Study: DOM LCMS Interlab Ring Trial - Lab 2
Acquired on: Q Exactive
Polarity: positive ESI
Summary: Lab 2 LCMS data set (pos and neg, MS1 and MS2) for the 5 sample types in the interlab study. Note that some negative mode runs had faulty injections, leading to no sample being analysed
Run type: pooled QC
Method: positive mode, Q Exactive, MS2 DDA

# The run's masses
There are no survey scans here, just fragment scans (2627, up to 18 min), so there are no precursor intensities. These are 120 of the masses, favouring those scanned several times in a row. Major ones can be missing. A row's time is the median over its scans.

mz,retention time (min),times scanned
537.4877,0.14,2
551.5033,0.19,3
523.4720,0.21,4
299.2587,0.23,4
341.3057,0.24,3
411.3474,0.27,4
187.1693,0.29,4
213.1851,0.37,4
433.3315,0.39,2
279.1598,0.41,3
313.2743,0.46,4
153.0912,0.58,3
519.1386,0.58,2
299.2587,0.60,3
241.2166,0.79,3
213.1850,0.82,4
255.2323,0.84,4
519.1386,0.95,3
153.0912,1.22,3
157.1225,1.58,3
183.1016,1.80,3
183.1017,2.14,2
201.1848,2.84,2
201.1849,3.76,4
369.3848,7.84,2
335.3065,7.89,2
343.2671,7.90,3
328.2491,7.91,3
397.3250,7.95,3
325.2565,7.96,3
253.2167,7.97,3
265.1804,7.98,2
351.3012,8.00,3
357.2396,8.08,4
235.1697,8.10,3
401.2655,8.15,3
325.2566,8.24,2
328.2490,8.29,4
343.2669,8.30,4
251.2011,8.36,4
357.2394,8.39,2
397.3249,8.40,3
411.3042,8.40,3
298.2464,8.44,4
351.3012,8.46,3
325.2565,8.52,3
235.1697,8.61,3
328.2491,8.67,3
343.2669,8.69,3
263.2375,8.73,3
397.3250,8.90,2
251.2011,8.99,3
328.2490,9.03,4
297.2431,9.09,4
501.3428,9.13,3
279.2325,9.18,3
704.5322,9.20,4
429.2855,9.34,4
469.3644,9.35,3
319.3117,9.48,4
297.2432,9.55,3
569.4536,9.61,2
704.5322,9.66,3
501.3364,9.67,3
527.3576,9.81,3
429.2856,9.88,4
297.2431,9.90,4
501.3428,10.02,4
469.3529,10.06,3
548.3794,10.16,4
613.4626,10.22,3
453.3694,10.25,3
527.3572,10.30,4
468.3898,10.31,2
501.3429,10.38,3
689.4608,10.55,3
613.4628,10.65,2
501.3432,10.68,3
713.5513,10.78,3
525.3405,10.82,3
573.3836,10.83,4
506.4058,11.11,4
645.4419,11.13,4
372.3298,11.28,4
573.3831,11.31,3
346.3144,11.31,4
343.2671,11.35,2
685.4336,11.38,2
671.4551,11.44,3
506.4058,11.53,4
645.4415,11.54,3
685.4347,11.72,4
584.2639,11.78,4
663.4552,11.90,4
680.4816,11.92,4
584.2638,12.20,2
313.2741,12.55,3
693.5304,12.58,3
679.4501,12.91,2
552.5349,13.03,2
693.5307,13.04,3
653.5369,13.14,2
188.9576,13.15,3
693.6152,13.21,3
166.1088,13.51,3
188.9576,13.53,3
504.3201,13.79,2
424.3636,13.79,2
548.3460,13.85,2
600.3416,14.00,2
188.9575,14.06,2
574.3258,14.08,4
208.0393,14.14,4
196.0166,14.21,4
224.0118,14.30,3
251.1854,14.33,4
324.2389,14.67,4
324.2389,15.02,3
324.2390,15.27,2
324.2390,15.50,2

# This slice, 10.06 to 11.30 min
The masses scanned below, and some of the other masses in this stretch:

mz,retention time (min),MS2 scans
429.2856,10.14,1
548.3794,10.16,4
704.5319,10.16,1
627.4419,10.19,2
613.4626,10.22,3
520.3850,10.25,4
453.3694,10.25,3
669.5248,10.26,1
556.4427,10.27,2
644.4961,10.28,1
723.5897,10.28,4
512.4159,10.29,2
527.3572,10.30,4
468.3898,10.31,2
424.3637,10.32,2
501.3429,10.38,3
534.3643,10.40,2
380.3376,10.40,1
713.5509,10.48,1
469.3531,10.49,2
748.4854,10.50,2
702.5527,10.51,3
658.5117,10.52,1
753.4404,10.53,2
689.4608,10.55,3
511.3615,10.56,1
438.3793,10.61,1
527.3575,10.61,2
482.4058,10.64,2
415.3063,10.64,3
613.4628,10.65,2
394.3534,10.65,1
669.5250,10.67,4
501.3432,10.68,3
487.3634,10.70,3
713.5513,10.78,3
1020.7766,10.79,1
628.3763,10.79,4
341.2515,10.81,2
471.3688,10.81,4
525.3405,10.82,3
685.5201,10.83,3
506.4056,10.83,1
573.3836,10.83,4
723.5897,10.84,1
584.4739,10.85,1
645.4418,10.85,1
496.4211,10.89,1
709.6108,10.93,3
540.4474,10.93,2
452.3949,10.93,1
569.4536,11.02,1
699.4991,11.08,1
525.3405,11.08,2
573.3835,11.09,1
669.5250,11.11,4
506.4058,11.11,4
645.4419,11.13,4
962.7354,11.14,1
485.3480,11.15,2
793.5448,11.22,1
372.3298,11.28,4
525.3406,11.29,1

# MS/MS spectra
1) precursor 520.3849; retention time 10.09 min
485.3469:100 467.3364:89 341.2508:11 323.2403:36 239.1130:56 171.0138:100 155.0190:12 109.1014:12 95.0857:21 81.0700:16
Ion formula probably C27H54NO8+. This ion alone may not settle the call. Confidence 0.56.
Peak assignments:
485.3469 C27H49O7+ (loss of H2O + NH3)
467.3364 C27H47O6+ (loss of 2 H2O + NH3)
239.1130 C9H19O7+
109.1014 C8H13+
95.0857 C7H11+
81.0700 C6H9+

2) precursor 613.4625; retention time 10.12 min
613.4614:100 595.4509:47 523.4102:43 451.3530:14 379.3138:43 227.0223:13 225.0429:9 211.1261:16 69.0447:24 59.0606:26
Low-mass fragments fit 69.0447 C3H5N2+, 59.0606 C2H7N2+. No confident formula. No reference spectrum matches.

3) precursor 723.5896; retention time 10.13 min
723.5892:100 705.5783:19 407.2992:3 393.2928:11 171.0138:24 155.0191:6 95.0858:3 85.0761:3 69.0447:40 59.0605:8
Precursor loses H2O to 705.5783. Low-mass fragments fit 95.0858 C7H11+, 85.0761 C4H9N2+, 69.0447 C3H5N2+, 59.0605 C2H7N2+. No confident formula. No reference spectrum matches.

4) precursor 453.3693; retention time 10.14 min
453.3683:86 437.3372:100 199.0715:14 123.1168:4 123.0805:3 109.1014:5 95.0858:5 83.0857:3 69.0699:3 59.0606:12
Candidate ion formulas, none certain: C26H49N2O4+, score 0.81. Assuming C26H49N2O4+: fragment formulas: 437.3372 C25H45N2O4+, 199.0715 C8H11N2O4+, 109.1014 C8H13+, 95.0858 C7H11+, 59.0606 C2H7N2+. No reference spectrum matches.

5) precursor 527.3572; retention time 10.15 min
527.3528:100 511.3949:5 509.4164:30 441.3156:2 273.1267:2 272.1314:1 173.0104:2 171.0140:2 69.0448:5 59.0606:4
Low-mass fragments fit 69.0448 C3H5N2+, 59.0606 C2H7N2+. No confident formula. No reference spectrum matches.

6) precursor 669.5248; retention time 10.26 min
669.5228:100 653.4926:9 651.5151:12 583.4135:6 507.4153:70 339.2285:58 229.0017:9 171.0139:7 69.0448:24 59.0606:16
Precursor loses H2O to 651.5151. Low-mass fragments fit 69.0448 C3H5N2+, 59.0606 C2H7N2+. Candidate ion formulas, none certain: C38H73N2O5S+, score 0.10. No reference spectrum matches.

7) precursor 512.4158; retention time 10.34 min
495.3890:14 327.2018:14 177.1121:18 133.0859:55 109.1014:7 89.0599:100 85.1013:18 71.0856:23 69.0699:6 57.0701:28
[M+NH4]+ of C26H54O8; a weak lead is Dodecylheptaglycol, CCCCCCCCCCCCOCCOCCOCCOCCOCCOCCOCCO or something close to it. Confidence 0.52.
Structure candidates for C26H54O8 [M+NH4]+, most likely first:
Dodecylheptaglycol, CCCCCCCCCCCCOCCOCCOCCOCCOCCOCCOCCO, p=39%
something else, p=61%
Peak assignments:
495.3890 C26H55O8+ (loss of NH3)
327.2018 C14H31O8+
177.1121 C8H17O4+
133.0859 C6H13O3+
109.1014 C8H13+
89.0599 C4H9O2+
85.1013 C6H13+
71.0856 C5H11+
69.0699 C5H9+
57.0701 C4H9+

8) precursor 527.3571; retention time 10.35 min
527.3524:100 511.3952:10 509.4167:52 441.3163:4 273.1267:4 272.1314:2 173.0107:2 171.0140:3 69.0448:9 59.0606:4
Low-mass fragments fit 69.0448 C3H5N2+, 59.0606 C2H7N2+. No confident formula. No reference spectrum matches.

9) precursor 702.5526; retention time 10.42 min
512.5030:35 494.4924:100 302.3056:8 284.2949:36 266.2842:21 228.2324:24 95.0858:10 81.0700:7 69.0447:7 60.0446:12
Ion C39H76NO9+, likely [M+H]+ of C39H75NO9; structure open.

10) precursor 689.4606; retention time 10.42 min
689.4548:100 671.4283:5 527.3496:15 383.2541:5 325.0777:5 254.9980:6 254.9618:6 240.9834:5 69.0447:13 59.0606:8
Low-mass fragments fit 69.0447 C3H5N2+, 59.0606 C2H7N2+. No confident formula. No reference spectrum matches.

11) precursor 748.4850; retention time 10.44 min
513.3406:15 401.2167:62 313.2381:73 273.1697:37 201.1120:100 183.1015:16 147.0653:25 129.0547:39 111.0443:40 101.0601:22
Ion C38H70NO13+, likely [M+NH4]+ of C38H66O13; structure open. Confidence 0.81.
Peak assignments:
401.2167 C20H33O8+
313.2381 C18H33O4+
273.1697 C14H25O5+
201.1120 C10H17O4+
183.1015 C10H15O3+
147.0653 C6H11O4+
129.0547 C6H9O3+
111.0443 C6H7O2+
101.0601 C5H9O2+

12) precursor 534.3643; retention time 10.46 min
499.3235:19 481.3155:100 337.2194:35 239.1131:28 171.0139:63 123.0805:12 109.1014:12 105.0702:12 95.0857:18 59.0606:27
Low-mass fragments fit 109.1014 C8H13+, 105.0702 C8H9+, 95.0857 C7H11+, 59.0606 C2H7N2+. No confident formula. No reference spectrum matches.

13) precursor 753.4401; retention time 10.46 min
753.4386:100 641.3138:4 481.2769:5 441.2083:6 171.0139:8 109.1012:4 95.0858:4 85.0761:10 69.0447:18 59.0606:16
Appears at about the same time as scan 11, and the two masses fit one molecule, C38H66O13, as [M+NH4]+ there and [M+Na]+ here. That would make the ion C38H66NaO13+.
Peak assignments:
753.4386 precursor
641.3138 C30H50NaO13+
481.2769 C24H42NaO8+
109.1012 C8H13+
95.0858 C7H11+

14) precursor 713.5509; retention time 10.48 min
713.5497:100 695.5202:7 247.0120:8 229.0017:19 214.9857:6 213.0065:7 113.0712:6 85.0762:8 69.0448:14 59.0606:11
Low-mass fragments fit 113.0712 C5H9N2O+, 85.0762 C4H9N2+, 69.0448 C3H5N2+, 59.0606 C2H7N2+. No confident formula. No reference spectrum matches.

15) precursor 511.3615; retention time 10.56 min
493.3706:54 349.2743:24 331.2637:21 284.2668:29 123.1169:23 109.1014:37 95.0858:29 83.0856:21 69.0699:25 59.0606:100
Low-mass fragments fit 109.1014 C8H13+, 95.0858 C7H11+, 83.0856 C6H11+, 69.0699 C5H9+, 59.0606 C2H7N2+. No confident formula. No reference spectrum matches.

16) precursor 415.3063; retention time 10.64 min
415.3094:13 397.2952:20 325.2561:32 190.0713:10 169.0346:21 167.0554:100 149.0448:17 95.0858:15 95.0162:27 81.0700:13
Ion formula probably C23H43O6+. This ion alone may not settle the call. Confidence 0.65.
Peak assignments:
415.3094 precursor
397.2952 C23H41O5+ (loss of H2O)
167.0554 C5H11O6+
149.0448 C5H9O5+
95.0858 C7H11+
81.0700 C6H9+

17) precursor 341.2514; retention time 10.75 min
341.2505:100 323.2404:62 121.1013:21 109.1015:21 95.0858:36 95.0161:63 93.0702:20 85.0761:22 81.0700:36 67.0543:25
Precursor loses H2O to 323.2404. Low-mass fragments fit 109.1015 C8H13+, 95.0858 C7H11+, 93.0702 C7H9+, 85.0761 C4H9N2+, 81.0700 C6H9+, 67.0543 C5H7+. Candidate ion formulas, none certain: C20H37O2S+, score 0.22. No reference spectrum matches.

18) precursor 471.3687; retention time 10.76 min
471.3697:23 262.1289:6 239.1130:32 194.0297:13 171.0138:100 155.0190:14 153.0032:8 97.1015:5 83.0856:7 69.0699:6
Low-mass fragments fit 97.1015 C7H13+, 83.0856 C6H11+, 69.0699 C5H9+. No confident formula. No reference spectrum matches.

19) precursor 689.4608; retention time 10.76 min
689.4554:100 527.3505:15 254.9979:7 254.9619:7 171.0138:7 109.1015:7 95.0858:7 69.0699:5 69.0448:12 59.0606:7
Low-mass fragments fit 109.1015 C8H13+, 95.0858 C7H11+, 69.0699 C5H9+, 69.0448 C3H5N2+, 59.0606 C2H7N2+. No confident formula. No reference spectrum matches.

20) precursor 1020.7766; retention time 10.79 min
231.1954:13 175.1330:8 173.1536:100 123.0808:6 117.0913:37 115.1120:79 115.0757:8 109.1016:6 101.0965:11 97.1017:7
Ion formula probably C52H110NO17+. Confidence 0.64.
Structure candidates for C52H106O17 [M+NH4]+, most likely first:
CCCCOCC(C)OCC(C)OCC(C)OCC(C)OCC(C)OCC(C)OCC(C)OCC(C)OCC(C)OCC(C)OCC(C)OCC(C)OCC(C)OCC(C)OCC(C)OCC(C)O, p=48%
something else, p=52%
Peak assignments:
231.1954 C13H27O3+
175.1330 C9H19O3+
173.1536 C10H21O2+
117.0913 C6H13O2+
115.1120 C7H15O+
115.0757 C6H11O2+
109.1016 C8H13+
101.0965 C6H13O+
97.1017 C7H13+

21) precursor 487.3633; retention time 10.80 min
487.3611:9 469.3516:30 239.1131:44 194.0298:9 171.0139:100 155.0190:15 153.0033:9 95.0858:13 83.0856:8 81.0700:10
Low-mass fragments fit 95.0858 C7H11+, 83.0856 C6H11+, 81.0700 C6H9+. No confident formula. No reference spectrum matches.

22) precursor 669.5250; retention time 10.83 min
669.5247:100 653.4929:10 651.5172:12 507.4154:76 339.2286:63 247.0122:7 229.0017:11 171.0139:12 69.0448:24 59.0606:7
Low-mass fragments fit 69.0448 C3H5N2+, 59.0606 C2H7N2+. No confident formula. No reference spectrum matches.

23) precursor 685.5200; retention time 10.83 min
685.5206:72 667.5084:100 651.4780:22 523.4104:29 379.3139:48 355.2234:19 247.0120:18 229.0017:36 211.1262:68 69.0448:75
Precursor loses H2O to 667.5084. Low-mass fragments fit 69.0448 C3H5N2+. No confident formula. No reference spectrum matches.

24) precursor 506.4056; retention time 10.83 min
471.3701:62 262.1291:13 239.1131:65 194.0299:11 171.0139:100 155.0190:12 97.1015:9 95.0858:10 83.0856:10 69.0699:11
Low-mass fragments fit 97.1015 C7H13+, 95.0858 C7H11+, 83.0856 C6H11+, 69.0699 C5H9+. No confident formula. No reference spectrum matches.

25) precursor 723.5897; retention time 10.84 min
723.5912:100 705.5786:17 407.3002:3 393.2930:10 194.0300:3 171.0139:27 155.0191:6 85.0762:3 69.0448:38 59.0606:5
Precursor loses H2O to 705.5786. Low-mass fragments fit 85.0762 C4H9N2+, 69.0448 C3H5N2+, 59.0606 C2H7N2+. No confident formula. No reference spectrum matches.

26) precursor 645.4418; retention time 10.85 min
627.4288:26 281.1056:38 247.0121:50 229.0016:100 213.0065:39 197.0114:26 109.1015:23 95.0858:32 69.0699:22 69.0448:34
Low-mass fragments fit 109.1015 C8H13+, 95.0858 C7H11+, 69.0699 C5H9+, 69.0448 C3H5N2+. No confident formula. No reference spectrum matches.

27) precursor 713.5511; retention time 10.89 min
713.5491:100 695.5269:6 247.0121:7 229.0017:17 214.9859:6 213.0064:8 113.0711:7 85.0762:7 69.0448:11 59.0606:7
Low-mass fragments fit 113.0711 C5H9N2O+, 85.0762 C4H9N2+, 69.0448 C3H5N2+, 59.0606 C2H7N2+. No confident formula. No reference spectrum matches.

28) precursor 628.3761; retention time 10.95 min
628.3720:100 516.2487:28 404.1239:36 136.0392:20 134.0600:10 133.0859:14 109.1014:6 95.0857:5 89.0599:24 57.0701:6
Low-mass fragments fit 136.0392 C7H6NO2+, 134.0600 C8H8NO+, 133.0859 C6H13O3+, 109.1014 C8H13+, 95.0857 C7H11+, 89.0599 C4H9O2+, 57.0701 C4H9+. Commonly read as 133.0859 (polyethylene glycol unit), 89.0599 (polyethylene glycol unit), though other structures fit. No confident formula. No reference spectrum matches.

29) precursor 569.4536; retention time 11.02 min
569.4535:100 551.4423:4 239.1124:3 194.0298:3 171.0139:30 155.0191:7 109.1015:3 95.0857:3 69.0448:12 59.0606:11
Precursor loses H2O to 551.4423. Low-mass fragments fit 109.1015 C8H13+, 95.0857 C7H11+, 69.0448 C3H5N2+, 59.0606 C2H7N2+. No confident formula. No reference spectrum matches.

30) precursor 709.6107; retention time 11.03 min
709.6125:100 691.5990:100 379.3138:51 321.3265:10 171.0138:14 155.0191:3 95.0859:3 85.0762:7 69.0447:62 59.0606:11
Low-mass fragments fit 85.0762 C4H9N2+, 69.0447 C3H5N2+, 59.0606 C2H7N2+. No confident formula. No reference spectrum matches.

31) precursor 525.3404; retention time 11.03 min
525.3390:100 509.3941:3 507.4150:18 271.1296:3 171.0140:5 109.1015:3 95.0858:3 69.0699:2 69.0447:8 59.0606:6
Low-mass fragments fit 109.1015 C8H13+, 95.0858 C7H11+, 69.0699 C5H9+, 69.0447 C3H5N2+, 59.0606 C2H7N2+. No confident formula. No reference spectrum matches.

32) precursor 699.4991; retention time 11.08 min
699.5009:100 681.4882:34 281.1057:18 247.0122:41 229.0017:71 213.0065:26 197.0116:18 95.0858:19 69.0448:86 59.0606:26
Precursor loses H2O to 681.4882. Low-mass fragments fit 95.0858 C7H11+, 69.0448 C3H5N2+, 59.0606 C2H7N2+. Candidate ion formulas, none certain: C38H71N2O7S+, score 0.12. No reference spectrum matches.

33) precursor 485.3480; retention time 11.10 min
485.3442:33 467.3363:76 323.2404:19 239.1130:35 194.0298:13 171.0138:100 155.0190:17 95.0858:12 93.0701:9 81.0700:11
Low-mass fragments fit 95.0858 C7H11+, 93.0701 C7H9+, 81.0700 C6H9+. No confident formula. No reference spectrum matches.

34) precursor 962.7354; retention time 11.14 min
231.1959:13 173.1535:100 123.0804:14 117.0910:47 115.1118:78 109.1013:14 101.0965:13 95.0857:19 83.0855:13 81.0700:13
Low-mass fragments fit 173.1535 C10H21O2+, 117.0910 C6H13O2+, 115.1118 C7H15O+, 109.1013 C8H13+, 101.0965 C6H13O+, 95.0857 C7H11+, 83.0855 C6H11+, 81.0700 C6H9+. No confident formula. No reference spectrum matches.

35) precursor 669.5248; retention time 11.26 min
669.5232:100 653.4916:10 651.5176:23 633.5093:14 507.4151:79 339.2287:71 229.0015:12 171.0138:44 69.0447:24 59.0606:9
Low-mass fragments fit 69.0447 C3H5N2+, 59.0606 C2H7N2+. No confident formula. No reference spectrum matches.

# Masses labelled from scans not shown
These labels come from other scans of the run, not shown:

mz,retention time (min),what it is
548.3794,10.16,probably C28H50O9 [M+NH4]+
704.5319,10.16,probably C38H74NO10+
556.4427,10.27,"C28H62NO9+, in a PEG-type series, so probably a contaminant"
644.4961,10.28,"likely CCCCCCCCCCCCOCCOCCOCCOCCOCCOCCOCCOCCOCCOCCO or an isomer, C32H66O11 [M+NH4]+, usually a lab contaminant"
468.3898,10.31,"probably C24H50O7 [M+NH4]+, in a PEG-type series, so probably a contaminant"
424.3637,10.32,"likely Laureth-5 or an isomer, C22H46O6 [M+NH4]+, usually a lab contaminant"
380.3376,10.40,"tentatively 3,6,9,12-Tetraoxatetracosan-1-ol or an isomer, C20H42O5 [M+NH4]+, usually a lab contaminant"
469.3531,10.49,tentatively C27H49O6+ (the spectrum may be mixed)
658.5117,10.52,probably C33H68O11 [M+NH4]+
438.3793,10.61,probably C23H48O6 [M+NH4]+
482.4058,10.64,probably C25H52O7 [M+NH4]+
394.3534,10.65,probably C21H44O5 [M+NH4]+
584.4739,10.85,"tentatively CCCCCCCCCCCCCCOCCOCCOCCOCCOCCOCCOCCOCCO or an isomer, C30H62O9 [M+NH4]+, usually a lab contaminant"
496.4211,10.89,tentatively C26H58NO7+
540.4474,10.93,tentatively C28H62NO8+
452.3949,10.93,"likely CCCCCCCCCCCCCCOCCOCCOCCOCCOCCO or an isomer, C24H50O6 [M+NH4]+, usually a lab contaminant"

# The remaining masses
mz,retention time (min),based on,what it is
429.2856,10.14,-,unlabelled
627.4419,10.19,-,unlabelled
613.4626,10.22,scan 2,unlabelled
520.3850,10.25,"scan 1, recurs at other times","tentatively C27H54NO8+ (perhaps background, or a peak's tail)"
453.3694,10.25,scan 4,unlabelled
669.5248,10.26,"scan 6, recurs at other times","unlabelled (perhaps background, or a peak's tail)"
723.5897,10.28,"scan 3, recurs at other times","unlabelled (perhaps background, or a peak's tail)"
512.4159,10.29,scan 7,"tentatively Dodecylheptaglycol or an isomer, C26H54O8 [M+NH4]+, usually a lab contaminant"
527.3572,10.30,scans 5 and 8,unlabelled
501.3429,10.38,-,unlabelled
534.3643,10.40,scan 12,unlabelled
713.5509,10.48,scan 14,unlabelled
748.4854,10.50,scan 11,probably C38H66O13 [M+NH4]+
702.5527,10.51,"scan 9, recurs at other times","probably C39H75NO9 [M+H]+ (perhaps background, or a peak's tail)"
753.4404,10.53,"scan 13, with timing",probably [M+Na]+ of the molecule that gives 748.4854 (C38H66O13)
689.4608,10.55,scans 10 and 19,unlabelled
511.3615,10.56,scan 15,unlabelled
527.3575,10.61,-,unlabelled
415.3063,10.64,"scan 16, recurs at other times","tentatively C23H43O6+ (perhaps background, or a peak's tail)"
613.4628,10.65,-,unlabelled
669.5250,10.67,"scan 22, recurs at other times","unlabelled (perhaps background, or a peak's tail)"
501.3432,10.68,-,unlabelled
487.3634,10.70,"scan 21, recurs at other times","unlabelled (perhaps background, or a peak's tail)"
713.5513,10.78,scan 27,unlabelled
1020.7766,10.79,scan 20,tentatively C52H110NO17+
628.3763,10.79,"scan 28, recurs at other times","unlabelled (perhaps background, or a peak's tail)"
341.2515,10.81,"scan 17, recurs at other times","unlabelled (perhaps background, or a peak's tail)"
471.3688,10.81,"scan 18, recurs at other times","unlabelled (perhaps background, or a peak's tail)"
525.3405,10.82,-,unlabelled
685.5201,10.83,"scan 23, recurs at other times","unlabelled (perhaps background, or a peak's tail)"
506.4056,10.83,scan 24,unlabelled
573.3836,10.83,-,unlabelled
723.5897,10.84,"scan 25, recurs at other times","unlabelled (perhaps background, or a peak's tail)"
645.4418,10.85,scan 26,unlabelled
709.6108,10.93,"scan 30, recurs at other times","unlabelled (perhaps background, or a peak's tail)"
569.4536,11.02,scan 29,unlabelled
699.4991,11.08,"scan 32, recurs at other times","unlabelled (perhaps background, or a peak's tail)"
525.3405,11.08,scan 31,unlabelled
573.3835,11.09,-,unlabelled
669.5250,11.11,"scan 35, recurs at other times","unlabelled (perhaps background, or a peak's tail)"
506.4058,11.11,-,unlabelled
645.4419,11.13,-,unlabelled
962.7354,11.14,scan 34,unlabelled
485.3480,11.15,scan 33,unlabelled
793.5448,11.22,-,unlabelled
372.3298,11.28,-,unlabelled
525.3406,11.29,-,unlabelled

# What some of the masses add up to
- At 10.50 min, 2 masses probably come from one molecule, C38H66O13: 748.4854 [M+NH4]+ and 753.4404 [M+Na]+.